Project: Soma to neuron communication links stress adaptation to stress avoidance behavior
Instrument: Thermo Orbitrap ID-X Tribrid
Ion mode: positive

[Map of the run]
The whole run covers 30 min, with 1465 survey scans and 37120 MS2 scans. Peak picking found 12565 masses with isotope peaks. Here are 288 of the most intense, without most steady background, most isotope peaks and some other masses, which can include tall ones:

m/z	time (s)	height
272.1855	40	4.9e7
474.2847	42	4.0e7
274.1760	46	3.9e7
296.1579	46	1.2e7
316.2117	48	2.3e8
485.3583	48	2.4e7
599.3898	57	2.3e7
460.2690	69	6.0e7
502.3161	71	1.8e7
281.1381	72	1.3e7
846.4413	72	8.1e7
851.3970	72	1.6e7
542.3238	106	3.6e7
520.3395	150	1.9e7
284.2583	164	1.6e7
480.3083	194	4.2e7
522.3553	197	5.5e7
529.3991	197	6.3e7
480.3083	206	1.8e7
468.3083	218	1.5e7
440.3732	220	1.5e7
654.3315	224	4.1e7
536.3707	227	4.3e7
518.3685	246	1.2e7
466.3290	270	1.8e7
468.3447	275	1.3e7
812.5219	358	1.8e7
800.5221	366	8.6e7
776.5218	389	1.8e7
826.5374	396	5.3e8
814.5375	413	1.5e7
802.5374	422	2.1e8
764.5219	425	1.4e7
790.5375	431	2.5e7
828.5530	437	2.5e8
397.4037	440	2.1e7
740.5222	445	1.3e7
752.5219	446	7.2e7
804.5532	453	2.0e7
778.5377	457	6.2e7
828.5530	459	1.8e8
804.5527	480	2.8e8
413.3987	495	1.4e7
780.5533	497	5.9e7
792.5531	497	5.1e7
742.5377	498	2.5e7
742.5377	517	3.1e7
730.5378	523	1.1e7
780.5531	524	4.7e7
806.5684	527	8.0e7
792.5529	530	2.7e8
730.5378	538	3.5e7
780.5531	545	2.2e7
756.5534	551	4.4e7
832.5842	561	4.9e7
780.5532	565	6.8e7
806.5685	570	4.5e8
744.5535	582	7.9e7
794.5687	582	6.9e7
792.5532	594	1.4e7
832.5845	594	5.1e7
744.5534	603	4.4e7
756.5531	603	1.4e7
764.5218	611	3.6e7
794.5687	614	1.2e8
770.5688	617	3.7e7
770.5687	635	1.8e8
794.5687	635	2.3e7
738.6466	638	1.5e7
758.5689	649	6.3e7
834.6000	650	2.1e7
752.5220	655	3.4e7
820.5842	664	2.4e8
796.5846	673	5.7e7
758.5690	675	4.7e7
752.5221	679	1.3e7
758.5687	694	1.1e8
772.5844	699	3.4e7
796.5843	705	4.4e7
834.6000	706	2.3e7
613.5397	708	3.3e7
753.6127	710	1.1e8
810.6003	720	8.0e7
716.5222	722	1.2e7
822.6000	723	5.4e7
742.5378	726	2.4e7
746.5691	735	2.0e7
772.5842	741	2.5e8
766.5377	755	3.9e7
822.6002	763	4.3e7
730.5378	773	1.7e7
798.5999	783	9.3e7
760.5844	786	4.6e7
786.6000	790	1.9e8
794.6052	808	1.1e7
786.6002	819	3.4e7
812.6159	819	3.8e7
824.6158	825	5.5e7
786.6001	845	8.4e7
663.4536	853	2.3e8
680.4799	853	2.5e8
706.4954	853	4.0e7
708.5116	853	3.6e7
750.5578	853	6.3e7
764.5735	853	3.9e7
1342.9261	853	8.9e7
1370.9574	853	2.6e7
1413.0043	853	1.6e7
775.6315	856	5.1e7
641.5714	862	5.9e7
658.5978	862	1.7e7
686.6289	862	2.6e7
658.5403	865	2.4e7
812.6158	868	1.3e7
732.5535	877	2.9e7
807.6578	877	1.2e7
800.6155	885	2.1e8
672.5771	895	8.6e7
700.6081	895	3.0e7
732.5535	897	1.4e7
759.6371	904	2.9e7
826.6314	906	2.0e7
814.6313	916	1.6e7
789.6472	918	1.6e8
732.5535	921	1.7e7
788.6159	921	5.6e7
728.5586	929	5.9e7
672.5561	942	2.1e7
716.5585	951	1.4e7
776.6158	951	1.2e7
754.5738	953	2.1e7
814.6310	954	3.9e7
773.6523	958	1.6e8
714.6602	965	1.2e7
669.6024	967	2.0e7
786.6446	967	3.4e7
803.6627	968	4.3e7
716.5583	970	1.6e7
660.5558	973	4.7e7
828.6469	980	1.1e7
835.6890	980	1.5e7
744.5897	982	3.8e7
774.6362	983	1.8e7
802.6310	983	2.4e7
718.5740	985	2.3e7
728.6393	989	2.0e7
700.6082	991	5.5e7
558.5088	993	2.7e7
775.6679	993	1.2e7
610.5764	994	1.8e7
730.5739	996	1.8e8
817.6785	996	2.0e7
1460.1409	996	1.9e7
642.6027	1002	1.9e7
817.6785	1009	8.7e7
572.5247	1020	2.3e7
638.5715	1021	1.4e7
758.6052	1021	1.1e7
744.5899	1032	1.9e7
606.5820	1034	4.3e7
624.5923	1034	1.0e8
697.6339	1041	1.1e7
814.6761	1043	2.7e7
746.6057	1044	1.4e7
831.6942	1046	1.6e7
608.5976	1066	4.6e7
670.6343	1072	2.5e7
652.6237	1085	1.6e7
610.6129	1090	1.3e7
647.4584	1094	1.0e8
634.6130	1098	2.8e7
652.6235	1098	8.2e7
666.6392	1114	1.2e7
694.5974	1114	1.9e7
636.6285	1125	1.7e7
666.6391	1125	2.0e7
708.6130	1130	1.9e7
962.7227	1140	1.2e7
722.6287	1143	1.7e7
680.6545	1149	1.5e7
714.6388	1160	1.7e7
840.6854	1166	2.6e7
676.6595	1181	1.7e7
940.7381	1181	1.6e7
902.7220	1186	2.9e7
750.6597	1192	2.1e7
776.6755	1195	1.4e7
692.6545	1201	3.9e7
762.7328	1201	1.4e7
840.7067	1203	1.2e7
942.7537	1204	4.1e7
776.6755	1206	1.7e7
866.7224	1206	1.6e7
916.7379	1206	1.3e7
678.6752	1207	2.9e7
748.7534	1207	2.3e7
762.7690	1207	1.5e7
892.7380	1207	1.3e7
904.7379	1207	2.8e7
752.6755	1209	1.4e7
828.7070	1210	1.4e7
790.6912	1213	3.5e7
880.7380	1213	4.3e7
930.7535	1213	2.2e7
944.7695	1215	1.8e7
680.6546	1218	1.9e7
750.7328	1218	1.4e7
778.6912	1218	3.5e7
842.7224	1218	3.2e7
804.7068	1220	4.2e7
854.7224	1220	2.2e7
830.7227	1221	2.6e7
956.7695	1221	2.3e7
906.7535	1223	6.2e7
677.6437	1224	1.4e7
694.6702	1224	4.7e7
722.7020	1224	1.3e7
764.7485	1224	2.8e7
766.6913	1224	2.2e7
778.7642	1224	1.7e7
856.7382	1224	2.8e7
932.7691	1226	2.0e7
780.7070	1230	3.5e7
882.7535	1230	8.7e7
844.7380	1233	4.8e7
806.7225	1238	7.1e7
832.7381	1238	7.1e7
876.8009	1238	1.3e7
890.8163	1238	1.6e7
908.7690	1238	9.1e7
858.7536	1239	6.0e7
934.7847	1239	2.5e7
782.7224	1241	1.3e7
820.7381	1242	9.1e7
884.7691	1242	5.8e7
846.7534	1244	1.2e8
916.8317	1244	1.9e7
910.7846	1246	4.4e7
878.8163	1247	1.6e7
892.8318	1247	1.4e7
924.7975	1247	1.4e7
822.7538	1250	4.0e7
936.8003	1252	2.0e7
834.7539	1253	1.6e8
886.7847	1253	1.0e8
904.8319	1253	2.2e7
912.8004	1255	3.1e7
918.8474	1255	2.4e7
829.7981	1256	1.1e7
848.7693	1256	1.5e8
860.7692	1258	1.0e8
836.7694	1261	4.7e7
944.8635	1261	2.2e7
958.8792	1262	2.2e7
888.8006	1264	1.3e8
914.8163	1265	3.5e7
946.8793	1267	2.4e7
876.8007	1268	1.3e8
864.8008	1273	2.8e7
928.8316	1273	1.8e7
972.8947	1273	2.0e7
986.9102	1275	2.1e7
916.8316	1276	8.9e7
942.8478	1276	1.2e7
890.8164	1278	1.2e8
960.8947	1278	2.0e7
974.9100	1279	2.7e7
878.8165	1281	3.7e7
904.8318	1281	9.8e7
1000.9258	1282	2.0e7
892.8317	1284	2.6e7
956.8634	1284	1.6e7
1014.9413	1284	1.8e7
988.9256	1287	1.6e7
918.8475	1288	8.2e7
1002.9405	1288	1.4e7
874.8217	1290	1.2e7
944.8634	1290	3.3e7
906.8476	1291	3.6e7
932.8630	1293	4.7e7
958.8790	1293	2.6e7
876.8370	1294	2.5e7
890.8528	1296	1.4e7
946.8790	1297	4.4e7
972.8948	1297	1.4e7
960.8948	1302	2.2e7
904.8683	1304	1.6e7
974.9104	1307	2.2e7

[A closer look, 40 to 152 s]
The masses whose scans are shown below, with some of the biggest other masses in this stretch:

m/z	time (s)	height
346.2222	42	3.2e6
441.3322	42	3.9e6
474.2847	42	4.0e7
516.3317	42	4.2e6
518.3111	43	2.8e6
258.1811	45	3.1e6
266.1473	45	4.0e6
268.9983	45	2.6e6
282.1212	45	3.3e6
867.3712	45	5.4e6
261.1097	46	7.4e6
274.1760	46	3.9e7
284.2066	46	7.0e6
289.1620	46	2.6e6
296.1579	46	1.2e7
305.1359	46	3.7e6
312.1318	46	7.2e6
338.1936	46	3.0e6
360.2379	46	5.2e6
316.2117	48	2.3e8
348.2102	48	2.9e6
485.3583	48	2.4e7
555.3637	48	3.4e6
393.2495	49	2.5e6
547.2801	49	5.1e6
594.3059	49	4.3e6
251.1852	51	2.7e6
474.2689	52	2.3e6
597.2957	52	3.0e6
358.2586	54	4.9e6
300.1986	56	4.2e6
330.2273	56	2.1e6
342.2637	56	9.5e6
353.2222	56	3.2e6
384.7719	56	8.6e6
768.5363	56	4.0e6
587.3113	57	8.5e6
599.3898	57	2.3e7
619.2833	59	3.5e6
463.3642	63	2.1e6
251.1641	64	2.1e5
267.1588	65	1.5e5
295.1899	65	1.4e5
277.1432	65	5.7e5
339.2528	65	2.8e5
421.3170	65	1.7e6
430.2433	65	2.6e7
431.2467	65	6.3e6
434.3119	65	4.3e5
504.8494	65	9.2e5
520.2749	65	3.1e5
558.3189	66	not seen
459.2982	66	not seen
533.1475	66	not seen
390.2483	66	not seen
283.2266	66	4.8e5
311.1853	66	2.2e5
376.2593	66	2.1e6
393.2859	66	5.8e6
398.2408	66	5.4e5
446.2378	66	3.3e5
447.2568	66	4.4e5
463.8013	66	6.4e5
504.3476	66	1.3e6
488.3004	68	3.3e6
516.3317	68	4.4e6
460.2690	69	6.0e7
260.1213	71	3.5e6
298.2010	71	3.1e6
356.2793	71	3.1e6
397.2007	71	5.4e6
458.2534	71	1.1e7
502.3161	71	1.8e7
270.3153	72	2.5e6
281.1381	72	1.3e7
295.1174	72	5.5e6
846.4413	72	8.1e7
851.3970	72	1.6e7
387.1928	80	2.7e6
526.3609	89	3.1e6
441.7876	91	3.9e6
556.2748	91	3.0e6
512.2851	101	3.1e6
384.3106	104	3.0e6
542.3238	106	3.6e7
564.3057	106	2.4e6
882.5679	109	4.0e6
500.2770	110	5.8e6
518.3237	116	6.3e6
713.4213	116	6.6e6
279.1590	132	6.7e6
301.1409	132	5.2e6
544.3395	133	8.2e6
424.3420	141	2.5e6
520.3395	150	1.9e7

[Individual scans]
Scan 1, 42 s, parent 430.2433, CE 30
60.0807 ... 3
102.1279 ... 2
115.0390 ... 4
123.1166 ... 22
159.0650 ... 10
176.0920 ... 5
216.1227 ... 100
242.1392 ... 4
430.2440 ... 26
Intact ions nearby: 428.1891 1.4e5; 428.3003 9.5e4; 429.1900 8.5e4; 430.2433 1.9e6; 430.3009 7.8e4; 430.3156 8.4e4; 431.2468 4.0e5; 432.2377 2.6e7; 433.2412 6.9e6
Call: Likely COC(=O)CCC(=O)OCCN1C(C)(C)CC(OC(=O)CCC(=O)OC)CC1(C)C (C21H35NO8, [M+H]+). Estimated probability 0.77. Class: Carboxylic acids and derivatives.
Peak formulas, by exact mass:
430.2440 C21H36NO8+ precursor
216.1227 C10H18NO4+
176.0920 C7H14NO4+
159.0650 C7H11O4+ from *CCOC(=O)CCC(=O)OC
123.1166 C9H15+
Candidates for C21H35NO8 [M+H]+, with the chance of each:
COC(=O)CCC(=O)OCCN1C(C)(C)CC(OC(=O)CCC(=O)OC)CC1(C)C: 0.77
other: 0.23

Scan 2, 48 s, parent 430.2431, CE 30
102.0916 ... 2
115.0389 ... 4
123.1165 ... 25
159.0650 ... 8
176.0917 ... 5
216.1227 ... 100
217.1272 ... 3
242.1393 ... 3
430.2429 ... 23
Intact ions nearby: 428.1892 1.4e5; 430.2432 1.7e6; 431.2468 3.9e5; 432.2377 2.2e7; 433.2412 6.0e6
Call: Likely COC(=O)CCC(=O)OCCN1C(C)(C)CC(OC(=O)CCC(=O)OC)CC1(C)C (C21H35NO8, [M+H]+). Estimated probability 0.77. Class: Carboxylic acids and derivatives.
Peak formulas, by exact mass:
430.2429 C21H36NO8+ precursor
216.1227 C10H18NO4+
176.0917 C7H14NO4+
159.0650 C7H11O4+ from *CCOC(=O)CCC(=O)OC
123.1165 C9H15+
Candidates for C21H35NO8 [M+H]+, with the chance of each:
COC(=O)CCC(=O)OCCN1C(C)(C)CC(OC(=O)CCC(=O)OC)CC1(C)C: 0.77
other: 0.23

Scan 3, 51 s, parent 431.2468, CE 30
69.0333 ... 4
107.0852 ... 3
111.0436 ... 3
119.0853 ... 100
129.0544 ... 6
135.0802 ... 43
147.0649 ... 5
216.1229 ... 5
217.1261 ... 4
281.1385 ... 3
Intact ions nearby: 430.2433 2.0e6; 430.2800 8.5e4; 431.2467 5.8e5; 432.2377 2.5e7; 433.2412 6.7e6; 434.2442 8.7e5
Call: Composition C21H36NO8+; not identified further. What was isolated is the M+1 isotope of that ion. Estimated probability 0.92.

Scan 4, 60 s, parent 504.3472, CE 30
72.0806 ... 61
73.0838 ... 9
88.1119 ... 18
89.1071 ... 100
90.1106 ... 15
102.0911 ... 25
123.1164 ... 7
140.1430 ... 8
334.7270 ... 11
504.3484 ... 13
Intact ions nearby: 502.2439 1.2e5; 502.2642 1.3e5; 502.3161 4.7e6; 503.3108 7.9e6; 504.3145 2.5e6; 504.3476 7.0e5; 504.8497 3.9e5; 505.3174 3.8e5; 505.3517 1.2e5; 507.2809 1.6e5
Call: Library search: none. Formula: undetermined. Low-mass fragments fit 140.1430 C9H18N+, 123.1164 C9H15+, 102.0911 C5H12NO+, 89.1071 C4H13N2+, 88.1119 C5H14N+, 72.0806 C4H10N+. The spectrum may be mixed.

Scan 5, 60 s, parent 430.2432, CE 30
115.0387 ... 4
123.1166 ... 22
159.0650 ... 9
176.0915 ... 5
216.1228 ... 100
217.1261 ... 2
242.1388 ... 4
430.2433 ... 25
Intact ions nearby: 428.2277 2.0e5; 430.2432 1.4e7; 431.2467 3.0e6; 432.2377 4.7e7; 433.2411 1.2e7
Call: Composition C21H36NO8+; not identified further. Estimated probability 0.99. Class: Carboxylic acids and derivatives.
Peak formulas, by exact mass:
430.2433 C21H36NO8+ precursor
242.1388 C12H20NO4+ loss of C9H16O4
216.1228 C10H18NO4+
176.0915 C7H14NO4+
159.0650 C7H11O4+
123.1166 C9H15+
115.0387 C5H7O3+

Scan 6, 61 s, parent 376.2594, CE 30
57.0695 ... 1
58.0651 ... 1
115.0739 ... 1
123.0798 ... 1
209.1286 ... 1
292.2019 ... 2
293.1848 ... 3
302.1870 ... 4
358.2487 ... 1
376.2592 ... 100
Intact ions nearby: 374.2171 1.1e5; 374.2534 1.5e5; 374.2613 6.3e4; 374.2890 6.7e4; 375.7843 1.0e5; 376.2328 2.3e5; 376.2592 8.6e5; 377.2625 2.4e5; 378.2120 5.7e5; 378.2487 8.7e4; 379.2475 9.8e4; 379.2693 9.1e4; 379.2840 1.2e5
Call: Composition C21H34N3O3+; not identified further. Estimated probability 0.93.
Peak formulas, by exact mass:
376.2592 C21H34N3O3+ precursor
358.2487 C21H32N3O2+ loss of H2O
302.1870 C19H26O3+•
293.1848 C16H25N2O3+ loss of C5H9N
292.2019 C16H26N3O2+ loss of C5H8O
209.1286 C11H17N2O2+ loss of C10H17NO
123.0798 C8H11O+
58.0651 C3H8N+
57.0695 C4H9+

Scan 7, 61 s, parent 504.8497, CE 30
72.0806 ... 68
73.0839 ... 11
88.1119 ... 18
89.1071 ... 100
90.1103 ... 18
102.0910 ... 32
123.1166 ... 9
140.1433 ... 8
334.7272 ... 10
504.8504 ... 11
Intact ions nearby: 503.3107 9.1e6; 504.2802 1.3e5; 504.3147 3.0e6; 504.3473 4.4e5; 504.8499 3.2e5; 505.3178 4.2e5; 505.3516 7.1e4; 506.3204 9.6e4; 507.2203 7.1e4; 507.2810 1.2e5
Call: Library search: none. Formula: undetermined. Low-mass fragments fit 140.1433 C9H18N+, 123.1166 C9H15+, 102.0910 C5H12NO+, 89.1071 C4H13N2+, 88.1119 C5H14N+, 72.0806 C4H10N+. The spectrum may be mixed.

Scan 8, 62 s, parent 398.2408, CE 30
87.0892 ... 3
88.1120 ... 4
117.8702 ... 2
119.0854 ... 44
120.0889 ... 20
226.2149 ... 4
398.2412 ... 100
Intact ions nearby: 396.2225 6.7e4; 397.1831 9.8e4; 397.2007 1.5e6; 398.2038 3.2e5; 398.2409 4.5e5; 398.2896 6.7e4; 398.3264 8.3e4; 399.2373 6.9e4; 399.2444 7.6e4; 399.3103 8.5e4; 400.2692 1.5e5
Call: Appears at about the same time as scan 6, and together they fit one molecule, C21H33N3O3, as [M+H]+ there and [M+Na]+ here. The ion is then C21H33N3NaO3+.
Peak formulas, by exact mass:
398.2412 C21H33N3NaO3+ precursor
119.0854 C9H11+
88.1120 C5H14N+

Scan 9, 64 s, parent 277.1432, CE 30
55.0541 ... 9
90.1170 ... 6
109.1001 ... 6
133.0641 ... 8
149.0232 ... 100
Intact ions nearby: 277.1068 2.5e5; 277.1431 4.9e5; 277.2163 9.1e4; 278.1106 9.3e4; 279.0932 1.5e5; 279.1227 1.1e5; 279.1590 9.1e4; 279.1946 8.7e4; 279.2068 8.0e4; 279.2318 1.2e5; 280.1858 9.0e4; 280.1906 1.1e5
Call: Composition C16H21O4+; not identified further. Estimated probability 0.97.
Peak formulas, by exact mass:
149.0232 C8H5O3+ loss of C8H16O
133.0641 C9H9O+ loss of C7H12O3
109.1001 C8H13+ loss of C8H8O4
55.0541 C4H7+

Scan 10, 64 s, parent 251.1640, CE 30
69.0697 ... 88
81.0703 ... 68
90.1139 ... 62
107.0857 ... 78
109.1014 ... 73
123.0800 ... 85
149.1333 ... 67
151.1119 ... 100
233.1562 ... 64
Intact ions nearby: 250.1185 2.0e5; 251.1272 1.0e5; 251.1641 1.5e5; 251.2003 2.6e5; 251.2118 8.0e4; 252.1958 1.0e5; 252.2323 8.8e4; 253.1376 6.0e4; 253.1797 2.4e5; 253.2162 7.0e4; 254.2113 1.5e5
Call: Composition C15H23O3+; not identified further. Estimated probability 1.00.
Peak formulas, by exact mass:
151.1119 C10H15O+ loss of C5H8O2
123.0800 C8H11O+ loss of C7H12O2
109.1014 C8H13+ loss of C7H10O3
107.0857 C8H11+ loss of C7H12O3
81.0703 C6H9+ loss of C9H14O3
69.0697 C5H9+ loss of C10H14O3

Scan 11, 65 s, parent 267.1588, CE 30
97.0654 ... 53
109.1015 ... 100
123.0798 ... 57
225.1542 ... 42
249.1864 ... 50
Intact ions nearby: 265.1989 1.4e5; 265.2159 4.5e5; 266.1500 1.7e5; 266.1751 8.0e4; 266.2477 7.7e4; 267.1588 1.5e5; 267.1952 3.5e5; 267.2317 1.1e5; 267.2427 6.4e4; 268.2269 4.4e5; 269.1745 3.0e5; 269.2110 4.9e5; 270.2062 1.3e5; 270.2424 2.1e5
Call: Composition C15H23O4+; not identified further. Estimated probability 0.97.
Peak formulas, by exact mass:
123.0798 C8H11O+ loss of C7H12O3
109.1015 C8H13+ loss of C7H10O4
97.0654 C6H9O+ loss of C9H14O3

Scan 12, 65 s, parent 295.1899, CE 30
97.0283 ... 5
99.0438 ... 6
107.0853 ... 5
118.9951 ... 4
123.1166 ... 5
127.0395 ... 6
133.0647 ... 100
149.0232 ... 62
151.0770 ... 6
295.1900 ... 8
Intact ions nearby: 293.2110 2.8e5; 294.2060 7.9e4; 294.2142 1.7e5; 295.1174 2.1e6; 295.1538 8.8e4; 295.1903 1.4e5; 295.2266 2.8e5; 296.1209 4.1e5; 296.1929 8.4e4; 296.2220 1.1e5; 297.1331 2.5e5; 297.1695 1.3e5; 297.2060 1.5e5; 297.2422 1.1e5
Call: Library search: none. Formula: undetermined. Low-mass fragments fit 107.0853 C8H11+, 99.0438 C5H7O2+, 97.0283 C5H5O2+. The spectrum may be mixed.

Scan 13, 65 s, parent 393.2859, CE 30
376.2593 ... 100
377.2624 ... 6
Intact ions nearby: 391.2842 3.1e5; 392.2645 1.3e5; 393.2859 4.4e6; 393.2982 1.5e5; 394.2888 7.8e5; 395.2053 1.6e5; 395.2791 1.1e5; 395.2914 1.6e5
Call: Comes out with scan 6, and the two masses fit one molecule, C21H33N3O3, as [M+H]+ there and [M+NH4]+ here. So this ion is probably C21H37N4O3+.
Peak formulas, by exact mass:
376.2593 C21H34N3O3+ loss of NH3
Candidates for C21H33N3O3 [M+NH4]+, with the chance of each:
CC(C)(C)C(=O)Nc1cc(NC(=O)C(C)(C)C)cc(NC(=O)C(C)(C)C)c1: 0.46
other: 0.54

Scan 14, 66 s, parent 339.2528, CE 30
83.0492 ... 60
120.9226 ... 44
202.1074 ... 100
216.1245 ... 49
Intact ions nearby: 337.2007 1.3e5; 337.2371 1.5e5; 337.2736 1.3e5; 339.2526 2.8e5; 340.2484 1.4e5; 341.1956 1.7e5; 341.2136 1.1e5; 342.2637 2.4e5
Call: Tentative composition C20H35O4+. Some main peaks are unassigned, so the spectrum may be mixed.

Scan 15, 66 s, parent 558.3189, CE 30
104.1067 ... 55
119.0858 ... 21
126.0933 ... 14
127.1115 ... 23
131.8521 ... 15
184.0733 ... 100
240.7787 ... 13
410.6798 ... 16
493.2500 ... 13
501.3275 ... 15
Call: Tentative composition C28H49NO8P+. Estimated probability 0.68.
Peak formulas, by exact mass:
184.0733 C5H15NO4P+
127.1115 C8H15O+
119.0858 C9H11+
104.1067 C5H14NO+

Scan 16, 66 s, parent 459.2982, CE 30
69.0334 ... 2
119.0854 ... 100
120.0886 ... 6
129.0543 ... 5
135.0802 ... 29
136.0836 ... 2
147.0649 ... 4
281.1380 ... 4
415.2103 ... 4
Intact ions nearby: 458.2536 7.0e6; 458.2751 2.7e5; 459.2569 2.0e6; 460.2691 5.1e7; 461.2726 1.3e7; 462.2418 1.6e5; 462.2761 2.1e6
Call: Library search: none. Formula candidates: C23H44N2O5P+, score 0.79. If right, neutral C23H43N2O5P, [M+H]+. Assuming C23H44N2O5P+: fragments: 135.0802 C9H11O+, 119.0854 C9H11+.

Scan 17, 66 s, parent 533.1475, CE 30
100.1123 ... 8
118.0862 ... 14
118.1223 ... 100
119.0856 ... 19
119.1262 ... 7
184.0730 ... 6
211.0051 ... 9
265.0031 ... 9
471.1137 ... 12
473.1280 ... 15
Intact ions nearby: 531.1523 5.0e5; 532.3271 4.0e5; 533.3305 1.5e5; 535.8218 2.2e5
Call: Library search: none. Formula: undetermined. Low-mass fragments fit 119.0856 C9H11+, 118.1223 C6H16NO+, 118.0862 C5H12NO2+, 100.1123 C6H14N+.

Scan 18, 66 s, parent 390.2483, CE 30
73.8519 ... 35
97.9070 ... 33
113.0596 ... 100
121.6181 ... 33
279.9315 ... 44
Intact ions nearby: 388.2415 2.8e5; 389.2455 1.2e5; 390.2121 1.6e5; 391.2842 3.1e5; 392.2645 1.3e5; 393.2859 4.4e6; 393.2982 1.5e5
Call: Tentative composition C19H36NO7+. Some main peaks are unassigned, so the spectrum may be mixed.

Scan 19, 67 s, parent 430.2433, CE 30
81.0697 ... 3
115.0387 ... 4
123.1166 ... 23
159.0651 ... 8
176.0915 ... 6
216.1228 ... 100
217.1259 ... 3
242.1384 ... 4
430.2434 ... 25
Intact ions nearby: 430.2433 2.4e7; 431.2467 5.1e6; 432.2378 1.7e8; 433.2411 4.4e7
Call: Likely COC(=O)CCC(=O)OCCN1C(C)(C)CC(OC(=O)CCC(=O)OC)CC1(C)C (C21H35NO8, [M+H]+). Estimated probability 0.78. Class: Carboxylic acids and derivatives.
Peak formulas, by exact mass:
430.2434 C21H36NO8+ precursor
242.1384 C12H20NO4+ loss of C9H16O4
216.1228 C10H18NO4+
176.0915 C7H14NO4+
159.0651 C7H11O4+ from *CCOC(=O)CCC(=O)OC
123.1166 C9H15+
115.0387 C5H7O3+ from *C(=O)CCC(=O)OC
Candidates for C21H35NO8 [M+H]+, with the chance of each:
COC(=O)CCC(=O)OCCN1C(C)(C)CC(OC(=O)CCC(=O)OC)CC1(C)C: 0.78
other: 0.22

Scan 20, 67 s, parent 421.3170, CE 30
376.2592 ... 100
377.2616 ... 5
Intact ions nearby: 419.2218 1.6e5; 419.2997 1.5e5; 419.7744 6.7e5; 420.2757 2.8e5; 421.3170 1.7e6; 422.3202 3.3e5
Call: Tentative composition C23H41N4O3+. Estimated probability 0.51.
Peak formulas, by exact mass:
376.2592 C21H34N3O3+ loss of C2H7N

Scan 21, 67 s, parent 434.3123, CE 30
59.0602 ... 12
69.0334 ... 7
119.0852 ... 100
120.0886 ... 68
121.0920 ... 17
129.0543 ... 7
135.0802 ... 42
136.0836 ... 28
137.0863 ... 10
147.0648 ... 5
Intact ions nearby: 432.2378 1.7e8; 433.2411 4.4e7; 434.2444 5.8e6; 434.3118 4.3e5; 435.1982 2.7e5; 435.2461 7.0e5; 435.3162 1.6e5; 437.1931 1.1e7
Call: Tentative composition C23H40N5O3+. This ion alone may not settle the call. Estimated probability 0.72. The spectrum may be mixed.
Peak formulas, by exact mass:
135.0802 C9H11O+
129.0543 C6H9O3+
119.0852 C9H11+
69.0334 C4H5O+
59.0602 C2H7N2+

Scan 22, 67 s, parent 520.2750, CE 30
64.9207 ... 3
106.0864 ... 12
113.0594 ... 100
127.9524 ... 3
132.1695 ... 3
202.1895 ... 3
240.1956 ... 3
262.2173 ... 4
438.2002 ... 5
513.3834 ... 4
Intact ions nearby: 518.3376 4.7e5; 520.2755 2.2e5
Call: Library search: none. Formula: undetermined. Low-mass fragments fit 113.0594 C6H9O2+, 106.0864 C4H12NO2+.

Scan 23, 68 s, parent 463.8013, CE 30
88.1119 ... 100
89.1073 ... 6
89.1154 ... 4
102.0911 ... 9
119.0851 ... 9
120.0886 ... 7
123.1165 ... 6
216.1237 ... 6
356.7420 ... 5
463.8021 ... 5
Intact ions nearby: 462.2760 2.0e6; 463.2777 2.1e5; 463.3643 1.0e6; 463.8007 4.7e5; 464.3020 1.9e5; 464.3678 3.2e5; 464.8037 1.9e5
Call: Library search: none. Formula: undetermined. Low-mass fragments fit 123.1165 C9H15+, 119.0851 C9H11+, 102.0911 C5H12NO+, 89.1073 C4H13N2+, 88.1119 C5H14N+. The spectrum may be mixed.

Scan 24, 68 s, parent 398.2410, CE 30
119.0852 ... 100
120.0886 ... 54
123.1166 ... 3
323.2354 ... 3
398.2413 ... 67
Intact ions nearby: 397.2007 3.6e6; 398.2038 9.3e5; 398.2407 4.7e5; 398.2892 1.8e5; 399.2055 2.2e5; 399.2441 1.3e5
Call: Appears at about the same time as scan 6, and together they fit one molecule, C21H33N3O3, as [M+H]+ there and [M+Na]+ here. So this ion is probably C21H33N3NaO3+.
Peak formulas, by exact mass:
398.2413 C21H33N3NaO3+ precursor
119.0852 C9H11+

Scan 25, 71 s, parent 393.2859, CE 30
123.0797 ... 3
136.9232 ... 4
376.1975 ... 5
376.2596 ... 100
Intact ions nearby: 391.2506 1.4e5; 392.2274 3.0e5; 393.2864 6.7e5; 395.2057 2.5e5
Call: Elutes with scan 6, and the two masses fit one molecule, C21H33N3O3, as [M+H]+ there and [M+NH4]+ here. The ion is then C21H37N4O3+.
Peak formulas, by exact mass:
376.2596 C21H34N3O3+ loss of NH3

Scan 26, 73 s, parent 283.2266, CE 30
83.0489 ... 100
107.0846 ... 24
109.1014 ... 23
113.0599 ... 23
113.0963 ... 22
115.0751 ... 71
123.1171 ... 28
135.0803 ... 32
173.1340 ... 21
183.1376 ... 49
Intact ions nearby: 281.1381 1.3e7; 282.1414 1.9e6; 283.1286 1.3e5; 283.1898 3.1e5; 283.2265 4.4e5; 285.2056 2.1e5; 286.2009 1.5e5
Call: Tentative composition C17H31O3+. Estimated probability 0.73. The spectrum may be mixed.
Peak formulas, by exact mass:
183.1376 C11H19O2+ loss of C6H12O
135.0803 C9H11O+
123.1171 C9H15+ loss of C8H16O3
115.0751 C6H11O2+ loss of C11H20O
113.0963 C7H13O+ loss of C10H18O2
113.0599 C6H9O2+ loss of C11H22O
109.1014 C8H13+ loss of C9H18O3
107.0846 C8H11+ loss of C9H20O3
83.0489 C5H7O+
Candidates for C17H30O3 [M+H]+, with the chance of each:
6-Oxabicyclo[3.1.0]hexane-2-undecanoic acid methyl ester, COC(=O)CCCCCCCCCCC1CCC2OC12: 0.17
Listenolide, CCCCCCCCCCCC=C1C(=O)OC(C)C1O: 0.07
other: 0.76

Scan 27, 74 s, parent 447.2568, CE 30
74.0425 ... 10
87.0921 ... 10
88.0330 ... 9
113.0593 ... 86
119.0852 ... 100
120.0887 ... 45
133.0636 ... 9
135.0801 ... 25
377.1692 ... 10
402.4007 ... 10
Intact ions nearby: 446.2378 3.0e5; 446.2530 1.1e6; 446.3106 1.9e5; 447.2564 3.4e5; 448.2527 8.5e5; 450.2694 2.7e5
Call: Ion C25H36NO6+, likely [M+NH4]+ of C25H32O6; structure open. What was isolated is the M+1 isotope of that ion. Estimated probability 0.84.

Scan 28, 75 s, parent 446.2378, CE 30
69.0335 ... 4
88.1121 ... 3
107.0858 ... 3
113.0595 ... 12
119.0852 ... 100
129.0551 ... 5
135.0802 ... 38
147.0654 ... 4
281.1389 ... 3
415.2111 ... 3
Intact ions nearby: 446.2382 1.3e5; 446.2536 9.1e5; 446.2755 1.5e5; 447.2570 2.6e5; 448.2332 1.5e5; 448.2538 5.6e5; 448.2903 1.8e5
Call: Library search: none. Formula: undetermined. Low-mass fragments fit 135.0802 C9H11O+, 119.0852 C9H11+, 113.0595 C6H9O2+. The spectrum may be mixed.

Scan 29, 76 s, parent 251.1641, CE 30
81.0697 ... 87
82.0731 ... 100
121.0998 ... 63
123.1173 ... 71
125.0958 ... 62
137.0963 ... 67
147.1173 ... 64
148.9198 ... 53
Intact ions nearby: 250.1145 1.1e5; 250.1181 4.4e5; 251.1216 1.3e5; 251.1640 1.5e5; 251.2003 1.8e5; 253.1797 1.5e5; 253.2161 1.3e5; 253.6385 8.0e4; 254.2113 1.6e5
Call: Tentative composition C15H23O3+. Estimated probability 0.76. The spectrum may be mixed.
Peak formulas, by exact mass:
147.1173 C11H15+ loss of C4H8O3
137.0963 C9H13O+ loss of C6H10O2
125.0958 C8H13O+ loss of C7H10O2
123.1173 C9H15+ loss of C6H8O3
81.0697 C6H9+ loss of C9H14O3
Candidates for C15H22O3 [M+H]+, with the chance of each:
C=C(C)C(=O)OC1(C2CC3CCC2O3)CCCC1: 0.20
CC1=CC(=O)C(C)(CC(C)=CC(=O)O)CC(C)C1: 0.04
(4-hydroxy-1-adamantyl)methyl 2-methylprop-2-enoate, C=C(C)C(=O)OCC12CC3CC(C1)C(O)C(C3)C2: 0.03
other: 0.73

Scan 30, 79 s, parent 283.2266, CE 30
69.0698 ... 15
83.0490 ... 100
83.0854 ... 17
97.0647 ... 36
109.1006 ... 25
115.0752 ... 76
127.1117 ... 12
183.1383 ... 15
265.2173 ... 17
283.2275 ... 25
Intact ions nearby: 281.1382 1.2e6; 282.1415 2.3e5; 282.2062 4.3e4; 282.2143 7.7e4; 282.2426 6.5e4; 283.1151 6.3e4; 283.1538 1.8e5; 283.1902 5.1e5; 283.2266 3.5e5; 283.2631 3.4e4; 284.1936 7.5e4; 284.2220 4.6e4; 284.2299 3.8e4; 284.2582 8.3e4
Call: Tentative composition C17H31O3+. Estimated probability 0.80. The spectrum may be mixed.
Peak formulas, by exact mass:
283.2275 C17H31O3+ precursor
183.1383 C11H19O2+ loss of C6H12O
127.1117 C8H15O+ loss of C9H16O2
115.0752 C6H11O2+ loss of C11H20O
109.1006 C8H13+ loss of C9H18O3
97.0647 C6H9O+ loss of C11H22O2
83.0854 C6H11+
83.0490 C5H7O+
69.0698 C5H9+

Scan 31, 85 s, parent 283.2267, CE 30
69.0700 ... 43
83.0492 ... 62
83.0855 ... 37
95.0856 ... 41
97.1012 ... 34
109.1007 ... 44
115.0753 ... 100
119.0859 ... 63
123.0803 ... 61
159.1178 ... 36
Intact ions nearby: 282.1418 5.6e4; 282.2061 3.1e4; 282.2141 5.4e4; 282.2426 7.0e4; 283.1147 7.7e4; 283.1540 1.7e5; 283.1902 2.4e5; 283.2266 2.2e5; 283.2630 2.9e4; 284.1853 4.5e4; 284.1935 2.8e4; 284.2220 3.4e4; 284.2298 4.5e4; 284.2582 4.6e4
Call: Composition C17H31O3+; not identified further. Estimated probability 0.98.
Peak formulas, by exact mass:
123.0803 C8H11O+ loss of C9H20O2
119.0859 C9H11+
115.0753 C6H11O2+ loss of C11H20O
109.1007 C8H13+ loss of C9H18O3
97.1012 C7H13+ loss of C10H18O3
95.0856 C7H11+ loss of C10H20O3
83.0855 C6H11+
83.0492 C5H7O+
69.0700 C5H9+

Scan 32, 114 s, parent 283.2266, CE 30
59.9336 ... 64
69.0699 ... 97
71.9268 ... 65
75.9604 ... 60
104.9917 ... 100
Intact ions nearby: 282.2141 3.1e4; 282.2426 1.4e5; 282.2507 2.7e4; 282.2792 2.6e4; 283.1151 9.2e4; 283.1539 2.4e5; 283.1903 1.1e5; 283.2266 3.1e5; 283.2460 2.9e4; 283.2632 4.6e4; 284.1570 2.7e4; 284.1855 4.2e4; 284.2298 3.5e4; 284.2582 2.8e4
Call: Tentative composition C17H31O3+. This scan alone may not settle the call. Some main peaks are unassigned, so the spectrum may be mixed. The spectrum may be mixed.

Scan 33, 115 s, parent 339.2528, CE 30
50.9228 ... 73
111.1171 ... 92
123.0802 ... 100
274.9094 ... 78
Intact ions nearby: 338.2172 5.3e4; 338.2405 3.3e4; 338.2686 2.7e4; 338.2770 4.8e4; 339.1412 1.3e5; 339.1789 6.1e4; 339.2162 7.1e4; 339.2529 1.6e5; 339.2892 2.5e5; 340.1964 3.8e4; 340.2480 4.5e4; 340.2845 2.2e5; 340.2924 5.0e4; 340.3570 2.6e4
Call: Composition C20H35O4+; not identified further. Estimated probability 0.93.
Peak formulas, by exact mass:
123.0802 C8H11O+
111.1171 C8H15+

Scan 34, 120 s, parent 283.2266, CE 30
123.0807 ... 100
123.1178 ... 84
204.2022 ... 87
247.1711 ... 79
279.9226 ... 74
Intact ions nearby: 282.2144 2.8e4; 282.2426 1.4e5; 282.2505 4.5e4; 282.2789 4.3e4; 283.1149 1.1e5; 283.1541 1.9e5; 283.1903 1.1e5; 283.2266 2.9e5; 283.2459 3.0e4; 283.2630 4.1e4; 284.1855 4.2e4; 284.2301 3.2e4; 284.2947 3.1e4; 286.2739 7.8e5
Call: Tentative composition C17H31O3+. The spectrum may be mixed.

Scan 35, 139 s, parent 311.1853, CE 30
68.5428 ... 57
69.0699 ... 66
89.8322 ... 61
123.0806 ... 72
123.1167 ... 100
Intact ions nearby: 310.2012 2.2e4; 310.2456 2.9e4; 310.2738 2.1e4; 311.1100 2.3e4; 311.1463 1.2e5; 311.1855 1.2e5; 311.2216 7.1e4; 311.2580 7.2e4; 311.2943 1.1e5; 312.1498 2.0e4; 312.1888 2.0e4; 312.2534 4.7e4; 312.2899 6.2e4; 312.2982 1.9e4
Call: Tentative composition C17H27O5+. This scan alone may not settle the call. Estimated probability 0.83. The spectrum may be mixed.
Peak formulas, by exact mass:
123.1167 C9H15+ loss of C8H12O5
123.0806 C8H11O+ loss of C9H16O4
69.0699 C5H9+

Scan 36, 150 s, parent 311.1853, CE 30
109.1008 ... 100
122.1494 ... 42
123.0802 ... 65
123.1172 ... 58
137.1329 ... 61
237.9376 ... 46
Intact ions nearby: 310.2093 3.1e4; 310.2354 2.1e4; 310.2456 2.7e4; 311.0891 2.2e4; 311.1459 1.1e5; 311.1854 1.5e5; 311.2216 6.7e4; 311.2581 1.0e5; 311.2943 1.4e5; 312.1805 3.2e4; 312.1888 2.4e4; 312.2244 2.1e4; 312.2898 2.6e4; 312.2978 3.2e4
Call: Tentative composition C17H27O5+. This scan alone may not settle the call. Estimated probability 0.72. The spectrum may be mixed.
Peak formulas, by exact mass:
137.1329 C10H17+ loss of C7H10O5
123.1172 C9H15+ loss of C8H12O5
123.0802 C8H11O+ loss of C9H16O4
109.1008 C8H13+

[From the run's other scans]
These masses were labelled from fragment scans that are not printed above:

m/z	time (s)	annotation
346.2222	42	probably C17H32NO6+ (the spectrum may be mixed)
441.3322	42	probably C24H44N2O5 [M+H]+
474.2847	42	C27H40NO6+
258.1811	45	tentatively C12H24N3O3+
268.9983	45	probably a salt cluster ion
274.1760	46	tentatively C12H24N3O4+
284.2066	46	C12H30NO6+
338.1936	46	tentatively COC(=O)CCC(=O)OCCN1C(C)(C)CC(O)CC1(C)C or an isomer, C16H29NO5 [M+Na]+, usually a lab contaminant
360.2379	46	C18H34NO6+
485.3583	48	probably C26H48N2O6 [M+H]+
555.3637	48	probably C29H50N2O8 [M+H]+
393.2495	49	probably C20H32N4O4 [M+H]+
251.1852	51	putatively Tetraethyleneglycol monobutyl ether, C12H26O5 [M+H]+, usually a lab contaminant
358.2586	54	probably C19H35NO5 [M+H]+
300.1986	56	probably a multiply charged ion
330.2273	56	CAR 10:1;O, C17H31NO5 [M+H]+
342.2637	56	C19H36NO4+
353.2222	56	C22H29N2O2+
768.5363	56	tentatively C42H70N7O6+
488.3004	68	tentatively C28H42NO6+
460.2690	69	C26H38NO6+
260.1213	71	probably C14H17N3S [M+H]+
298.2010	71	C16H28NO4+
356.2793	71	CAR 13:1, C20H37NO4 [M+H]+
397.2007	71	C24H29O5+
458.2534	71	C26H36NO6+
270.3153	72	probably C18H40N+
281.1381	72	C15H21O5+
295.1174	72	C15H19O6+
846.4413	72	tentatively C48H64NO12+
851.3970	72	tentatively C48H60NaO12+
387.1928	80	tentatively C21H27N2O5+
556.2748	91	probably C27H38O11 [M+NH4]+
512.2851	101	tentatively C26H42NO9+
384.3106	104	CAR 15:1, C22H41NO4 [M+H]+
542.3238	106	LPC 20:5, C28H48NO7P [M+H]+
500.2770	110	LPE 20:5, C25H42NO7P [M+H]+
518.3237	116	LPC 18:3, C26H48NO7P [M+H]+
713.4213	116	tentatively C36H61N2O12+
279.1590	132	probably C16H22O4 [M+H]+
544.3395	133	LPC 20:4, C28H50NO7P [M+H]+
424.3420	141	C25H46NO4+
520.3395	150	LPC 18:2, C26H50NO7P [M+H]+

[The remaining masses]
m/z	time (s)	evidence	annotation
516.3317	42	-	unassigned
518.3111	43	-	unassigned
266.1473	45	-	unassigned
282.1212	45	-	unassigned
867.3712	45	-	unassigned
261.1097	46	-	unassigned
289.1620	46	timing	probably [M+Na]+ of the molecule that gives 284.2066 (C12H26O6)
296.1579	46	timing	probably [M+Na]+ of the molecule that gives 274.1760 (tentatively C12H23N3O4)
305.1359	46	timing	probably [M+K]+ of the molecule that gives 284.2066 (C12H26O6)
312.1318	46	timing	probably [M+K]+ of the molecule that gives 274.1760 (tentatively C12H23N3O4)
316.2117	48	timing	probably [M+H]+ of the molecule that gives 338.1936 (tentatively COC(=O)CCC(=O)OCCN1C(C)(C)CC(O)CC1(C)C or an isomer), usually a lab contaminant
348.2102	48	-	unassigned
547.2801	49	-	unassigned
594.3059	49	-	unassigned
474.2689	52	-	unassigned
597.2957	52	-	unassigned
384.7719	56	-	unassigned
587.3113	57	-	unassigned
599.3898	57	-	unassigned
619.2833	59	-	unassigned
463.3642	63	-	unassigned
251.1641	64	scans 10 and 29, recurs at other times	C15H23O3+ (perhaps background, or a peak's tail)
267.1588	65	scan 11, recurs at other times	C15H23O4+ (perhaps background, or a peak's tail)
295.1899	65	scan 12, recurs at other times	unassigned (perhaps background, or a peak's tail)
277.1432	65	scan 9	C16H21O4+
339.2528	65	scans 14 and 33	tentatively C20H35O4+ (the spectrum may be mixed)
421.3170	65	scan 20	tentatively C23H41N4O3+
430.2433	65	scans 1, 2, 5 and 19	likely COC(=O)CCC(=O)OCCN1C(C)(C)CC(OC(=O)CCC(=O)OC)CC1(C)C, C21H35NO8 [M+H]+, usually a lab contaminant
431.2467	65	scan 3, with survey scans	probably an isotope peak of 430.2433
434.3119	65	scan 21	tentatively C23H40N5O3+ (the spectrum may be mixed)
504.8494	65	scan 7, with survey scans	probably an isotope peak of 504.3476
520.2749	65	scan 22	unassigned
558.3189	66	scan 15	tentatively C28H49NO8P+ (not in the survey scan, so doubtful)
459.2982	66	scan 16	unassigned
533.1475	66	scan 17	unassigned
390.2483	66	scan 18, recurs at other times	tentatively C19H36NO7+ (the spectrum may be mixed) (not in the survey scan, so doubtful) (perhaps background, or a peak's tail)
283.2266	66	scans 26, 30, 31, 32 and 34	tentatively C17H31O3+ (the spectrum may be mixed)
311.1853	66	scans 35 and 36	tentatively C17H27O5+ (the spectrum may be mixed)
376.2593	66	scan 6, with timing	probably [M+H]+ of the molecule that gives 393.2859 (tentatively C21H33N3O3)
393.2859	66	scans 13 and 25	tentatively C21H37N4O3+, which with 376.2593 and 398.2408 fits [M+NH4]+ of C21H33N3O3
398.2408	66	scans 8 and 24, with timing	probably [M+Na]+ of the molecule that gives 393.2859 (tentatively C21H33N3O3)
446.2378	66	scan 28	unassigned
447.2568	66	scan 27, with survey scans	probably an isotope peak of 446.2534
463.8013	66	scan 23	unassigned
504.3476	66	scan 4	unassigned
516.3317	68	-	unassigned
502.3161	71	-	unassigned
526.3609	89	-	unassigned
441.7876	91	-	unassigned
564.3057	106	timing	probably [M+Na]+ of the molecule that gives 542.3238 (LPC 20:5)
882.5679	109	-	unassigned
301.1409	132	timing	probably [M+Na]+ of the molecule that gives 279.1590 (C16H22O4)

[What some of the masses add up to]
- At 46 s, 2 masses probably come from one molecule, tentatively COC(=O)CCC(=O)OCCN1C(C)(C)CC(O)CC1(C)C or an isomer (C16H29NO5), usually a lab contaminant: 338.1936 [M+Na]+ and 316.2117 [M+H]+.
- At 46 s, 3 masses probably come from one molecule, C12H23N3O4: 274.1760 [M+H]+, 296.1579 [M+Na]+ and 312.1318 [M+K]+.
- At 46 s, 3 masses probably come from one molecule, C12H26O6: 284.2066 [M+NH4]+, 289.1620 [M+Na]+ and 305.1359 [M+K]+.
- At 66 s, 3 masses probably come from one molecule, C21H33N3O3: 393.2859 [M+NH4]+, 376.2593 [M+H]+ and 398.2408 [M+Na]+.
- At 106 s, 2 masses probably come from one molecule, LPC 20:5 (C28H48NO7P): 542.3238 [M+H]+ and 564.3057 [M+Na]+.
- At 132 s, 2 masses probably come from one molecule, C16H22O4: 279.1590 [M+H]+ and 301.1409 [M+Na]+.